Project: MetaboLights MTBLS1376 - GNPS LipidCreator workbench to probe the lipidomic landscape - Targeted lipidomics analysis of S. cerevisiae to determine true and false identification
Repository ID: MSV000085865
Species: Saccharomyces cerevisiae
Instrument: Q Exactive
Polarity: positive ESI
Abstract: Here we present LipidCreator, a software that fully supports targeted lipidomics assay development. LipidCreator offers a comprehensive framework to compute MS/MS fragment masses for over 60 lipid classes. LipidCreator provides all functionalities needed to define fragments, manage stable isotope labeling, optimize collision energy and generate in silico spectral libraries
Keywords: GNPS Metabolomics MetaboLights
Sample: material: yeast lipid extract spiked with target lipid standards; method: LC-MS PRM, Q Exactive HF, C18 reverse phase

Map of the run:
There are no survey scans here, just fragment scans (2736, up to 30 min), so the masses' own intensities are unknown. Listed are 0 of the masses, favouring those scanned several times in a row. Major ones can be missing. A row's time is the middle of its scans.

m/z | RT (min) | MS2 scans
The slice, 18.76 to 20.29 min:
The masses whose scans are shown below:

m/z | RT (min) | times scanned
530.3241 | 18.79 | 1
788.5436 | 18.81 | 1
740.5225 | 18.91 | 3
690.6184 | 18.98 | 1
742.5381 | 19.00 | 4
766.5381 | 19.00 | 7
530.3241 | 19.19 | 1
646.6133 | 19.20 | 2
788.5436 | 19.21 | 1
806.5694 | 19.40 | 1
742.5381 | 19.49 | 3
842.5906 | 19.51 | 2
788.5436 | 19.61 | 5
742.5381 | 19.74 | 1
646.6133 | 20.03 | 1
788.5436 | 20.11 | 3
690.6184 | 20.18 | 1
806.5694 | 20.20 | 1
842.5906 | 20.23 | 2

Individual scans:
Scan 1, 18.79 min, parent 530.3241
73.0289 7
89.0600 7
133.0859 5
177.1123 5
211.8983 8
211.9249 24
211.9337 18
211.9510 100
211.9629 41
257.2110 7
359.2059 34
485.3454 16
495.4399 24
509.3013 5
Fragments with one fitting formula: 133.0859 C6H13O3+, 89.0600 C4H9O2+, 73.0289 C3H5O2+.

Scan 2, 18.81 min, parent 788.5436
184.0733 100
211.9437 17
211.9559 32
Likely formula C42H78NO10P ([M+H]+, ion C42H79NO10P+). Class: Glycerophospholipids.
Annotated peaks: m/z 184.0733 C5H15NO4P+

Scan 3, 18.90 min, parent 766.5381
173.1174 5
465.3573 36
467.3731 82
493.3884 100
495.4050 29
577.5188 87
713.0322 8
A weak lead: PE 38:4;O, C43H78NO9P, [M+H-H2O]+. This scan alone may not settle the call.
Annotated peaks: m/z 577.5188 C37H69O4+; m/z 495.4050 C30H55O5+; m/z 493.3884 C30H53O5+; m/z 467.3731 C28H51O5+; m/z 465.3573 C28H49O5+; m/z 173.1174 C9H17O3+

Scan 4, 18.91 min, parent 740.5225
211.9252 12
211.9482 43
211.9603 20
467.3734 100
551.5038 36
Ion formula probably C41H75NO8P+.
Annotated peaks: m/z 551.5038 C35H67O4+; m/z 467.3734 C28H51O5+

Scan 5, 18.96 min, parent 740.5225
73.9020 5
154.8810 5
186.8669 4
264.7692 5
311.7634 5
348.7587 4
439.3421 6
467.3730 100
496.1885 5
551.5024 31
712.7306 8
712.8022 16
Ion formula probably C41H75NO8P+. This scan alone may not settle the call.
Annotated peaks: m/z 551.5024 C35H67O4+; m/z 467.3730 C28H51O5+; m/z 439.3421 C26H47O5+

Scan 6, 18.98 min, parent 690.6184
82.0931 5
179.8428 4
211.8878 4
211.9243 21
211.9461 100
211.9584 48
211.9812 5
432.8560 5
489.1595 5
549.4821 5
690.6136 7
Likely inorganic or metal-containing ion.

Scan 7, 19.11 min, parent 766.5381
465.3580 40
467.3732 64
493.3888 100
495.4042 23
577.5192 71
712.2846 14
A weak lead: PA 40:6, C43H73O8P, [M+NH4]+. This scan alone may not settle the call.
Annotated peaks: m/z 577.5192 C37H69O4+; m/z 495.4042 C30H55O5+; m/z 493.3888 C30H53O5+; m/z 467.3732 C28H51O5+; m/z 465.3580 C28H49O5+

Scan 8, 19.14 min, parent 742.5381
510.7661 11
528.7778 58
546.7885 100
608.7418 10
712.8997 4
Ion formula probably C41H77NO8P+. This spectrum alone may not be enough to confirm it. Some main peaks are unassigned, so the spectrum may be mixed.

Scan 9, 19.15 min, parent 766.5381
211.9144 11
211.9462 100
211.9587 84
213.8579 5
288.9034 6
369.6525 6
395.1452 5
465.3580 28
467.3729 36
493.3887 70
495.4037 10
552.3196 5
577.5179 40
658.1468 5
Ion formula probably C43H77NO8P+.
Annotated peaks: m/z 577.5179 C37H69O4+; m/z 495.4037 C30H55O5+; m/z 493.3887 C30H53O5+; m/z 467.3729 C28H51O5+; m/z 465.3580 C28H49O5+

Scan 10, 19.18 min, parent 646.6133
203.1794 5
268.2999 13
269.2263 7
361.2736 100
Tentative formulas, best first: C42H80NO3+, score 0.20.

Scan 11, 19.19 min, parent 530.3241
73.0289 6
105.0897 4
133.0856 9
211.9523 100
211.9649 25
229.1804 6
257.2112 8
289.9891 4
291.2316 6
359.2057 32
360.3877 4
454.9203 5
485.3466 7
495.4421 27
Fragments with one fitting formula: 133.0856 C6H13O3+, 73.0289 C3H5O2+.

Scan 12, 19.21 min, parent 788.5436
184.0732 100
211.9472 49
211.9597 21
Likely formula C42H78NO10P ([M+H]+, ion C42H79NO10P+). Class: Glycerophospholipids.
Annotated peaks: m/z 184.0732 C5H15NO4P+

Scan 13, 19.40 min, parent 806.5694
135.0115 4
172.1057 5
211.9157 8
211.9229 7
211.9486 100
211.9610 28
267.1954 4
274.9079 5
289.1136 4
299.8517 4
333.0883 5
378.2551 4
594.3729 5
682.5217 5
Ion formula probably C46H81NO8P+. This scan alone may not settle the call. Some main peaks are unassigned, so the spectrum may be mixed.

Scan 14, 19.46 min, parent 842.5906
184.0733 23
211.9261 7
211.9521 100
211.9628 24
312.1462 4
Ion formula probably C46H85NO10P+. Some main peaks are unassigned, so the spectrum may be mixed.

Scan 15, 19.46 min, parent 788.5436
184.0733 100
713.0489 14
Likely formula C42H78NO10P ([M+H]+, ion C42H79NO10P+).
Annotated peaks: m/z 184.0733 C5H15NO4P+

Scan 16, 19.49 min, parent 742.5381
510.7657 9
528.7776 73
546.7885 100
Ion formula probably C41H77NO8P+. This scan alone may not settle the call. Some main peaks are unassigned, so the spectrum may be mixed.

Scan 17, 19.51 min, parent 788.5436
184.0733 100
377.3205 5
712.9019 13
Likely formula C42H78NO10P ([M+H]+, ion C42H79NO10P+).
Annotated peaks: m/z 377.3205 C28H41+; m/z 184.0733 C5H15NO4P+

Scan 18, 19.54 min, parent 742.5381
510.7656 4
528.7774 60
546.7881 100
Ion formula probably C41H77NO8P+. This scan alone may not settle the call. Some main peaks are unassigned, so the spectrum may be mixed.

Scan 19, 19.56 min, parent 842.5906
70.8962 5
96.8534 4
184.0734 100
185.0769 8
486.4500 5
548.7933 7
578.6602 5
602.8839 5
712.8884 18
Ion formula probably C46H85NO10P+.
Annotated peaks: m/z 184.0734 C5H15NO4P+

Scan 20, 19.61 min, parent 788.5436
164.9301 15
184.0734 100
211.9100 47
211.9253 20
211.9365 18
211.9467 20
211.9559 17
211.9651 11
Ion formula probably C42H79NO10P+. Some main peaks are unassigned, so the spectrum may be mixed.

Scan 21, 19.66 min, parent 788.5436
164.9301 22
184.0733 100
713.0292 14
Likely formula C42H78NO10P ([M+H]+, ion C42H79NO10P+). Class: Glycerophospholipids.
Annotated peaks: m/z 184.0733 C5H15NO4P+

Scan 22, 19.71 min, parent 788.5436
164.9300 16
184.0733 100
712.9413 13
Likely formula C42H78NO10P ([M+H]+, ion C42H79NO10P+). Class: Glycerophospholipids.
Annotated peaks: m/z 184.0733 C5H15NO4P+

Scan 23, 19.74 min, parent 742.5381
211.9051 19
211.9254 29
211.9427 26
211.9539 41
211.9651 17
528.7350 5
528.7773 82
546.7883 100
Ion formula probably C41H77NO8P+. This scan alone may not settle the call. Some main peaks are unassigned, so the spectrum may be mixed.

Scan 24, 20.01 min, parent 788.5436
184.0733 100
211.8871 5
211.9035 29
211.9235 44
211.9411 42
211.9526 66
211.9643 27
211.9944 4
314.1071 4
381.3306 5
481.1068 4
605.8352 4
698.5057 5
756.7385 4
Ion formula C42H79NO10P+; adduct and structure open. Some main peaks are unassigned, so the spectrum may be mixed.

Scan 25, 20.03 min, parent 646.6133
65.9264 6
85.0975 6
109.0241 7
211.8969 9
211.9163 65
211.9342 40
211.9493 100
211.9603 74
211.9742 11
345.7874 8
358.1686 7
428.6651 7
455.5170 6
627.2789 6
Likely inorganic or metal-containing ion.

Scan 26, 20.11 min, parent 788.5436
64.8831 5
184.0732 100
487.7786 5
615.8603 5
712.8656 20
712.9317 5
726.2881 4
Likely formula C42H78NO10P ([M+H]+, ion C42H79NO10P+).
Annotated peaks: m/z 184.0732 C5H15NO4P+

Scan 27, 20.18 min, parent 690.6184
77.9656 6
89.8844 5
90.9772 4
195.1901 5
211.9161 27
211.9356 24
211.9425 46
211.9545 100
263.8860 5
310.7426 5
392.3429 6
Likely inorganic or metal-containing ion.

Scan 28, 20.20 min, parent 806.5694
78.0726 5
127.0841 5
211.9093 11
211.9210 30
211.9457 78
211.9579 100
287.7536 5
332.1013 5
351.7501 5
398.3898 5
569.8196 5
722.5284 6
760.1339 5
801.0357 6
Ion formula probably C46H81NO8P+. This scan alone may not settle the call. Some main peaks are unassigned, so the spectrum may be mixed.

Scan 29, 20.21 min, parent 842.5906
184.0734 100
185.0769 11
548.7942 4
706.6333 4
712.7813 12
Ion formula probably C46H85NO10P+. This scan alone may not settle the call.
Annotated peaks: m/z 706.6333 C44H84NO5+; m/z 184.0734 C5H15NO4P+

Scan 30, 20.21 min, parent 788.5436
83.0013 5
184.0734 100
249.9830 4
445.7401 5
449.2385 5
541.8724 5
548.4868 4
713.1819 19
Likely formula C42H78NO10P ([M+H]+, ion C42H79NO10P+).
Annotated peaks: m/z 184.0734 C5H15NO4P+

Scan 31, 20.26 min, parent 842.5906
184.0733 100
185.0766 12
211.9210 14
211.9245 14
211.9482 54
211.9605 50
Ion formula probably C46H85NO10P+. This scan alone may not settle the call.

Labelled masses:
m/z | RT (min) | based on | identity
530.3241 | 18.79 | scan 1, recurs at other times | not assigned (perhaps background, or a peak's tail)
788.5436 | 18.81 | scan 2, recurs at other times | probably C42H78NO10P [M+H]+ (perhaps background, or a peak's tail)
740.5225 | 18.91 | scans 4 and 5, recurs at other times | tentatively C41H75NO8P+ (perhaps background, or a peak's tail)
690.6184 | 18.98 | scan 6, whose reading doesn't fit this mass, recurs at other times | not assigned (perhaps background, or a peak's tail)
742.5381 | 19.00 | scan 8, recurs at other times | tentatively C41H77NO8P+ (the spectrum may be mixed) (perhaps background, or a peak's tail)
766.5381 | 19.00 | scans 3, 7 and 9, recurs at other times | tentatively PE 38:4;O, C43H78NO9P [M+H-H2O]+ (perhaps background, or a peak's tail)
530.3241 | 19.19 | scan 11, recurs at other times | not assigned (perhaps background, or a peak's tail)
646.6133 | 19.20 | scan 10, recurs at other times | not assigned (perhaps background, or a peak's tail)
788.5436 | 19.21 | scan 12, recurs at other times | probably C42H78NO10P [M+H]+ (perhaps background, or a peak's tail)
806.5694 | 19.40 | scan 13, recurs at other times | tentatively C46H81NO8P+ (the spectrum may be mixed) (perhaps background, or a peak's tail)
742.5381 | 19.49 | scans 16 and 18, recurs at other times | tentatively C41H77NO8P+ (the spectrum may be mixed) (perhaps background, or a peak's tail)
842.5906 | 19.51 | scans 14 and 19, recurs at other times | tentatively C46H85NO10P+ (the spectrum may be mixed) (perhaps background, or a peak's tail)
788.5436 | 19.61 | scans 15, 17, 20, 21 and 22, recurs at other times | probably C42H78NO10P [M+H]+ (perhaps background, or a peak's tail)
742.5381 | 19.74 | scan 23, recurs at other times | tentatively C41H77NO8P+ (the spectrum may be mixed) (perhaps background, or a peak's tail)
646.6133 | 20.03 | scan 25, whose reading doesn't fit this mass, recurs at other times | not assigned (perhaps background, or a peak's tail)
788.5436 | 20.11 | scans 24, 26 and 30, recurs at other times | probably C42H78NO10P [M+H]+ (perhaps background, or a peak's tail)
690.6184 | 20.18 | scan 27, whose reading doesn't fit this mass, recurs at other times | not assigned (perhaps background, or a peak's tail)
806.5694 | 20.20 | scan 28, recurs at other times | tentatively C46H81NO8P+ (the spectrum may be mixed) (perhaps background, or a peak's tail)
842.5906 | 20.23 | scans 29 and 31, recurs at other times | tentatively C46H85NO10P+ (perhaps background, or a peak's tail)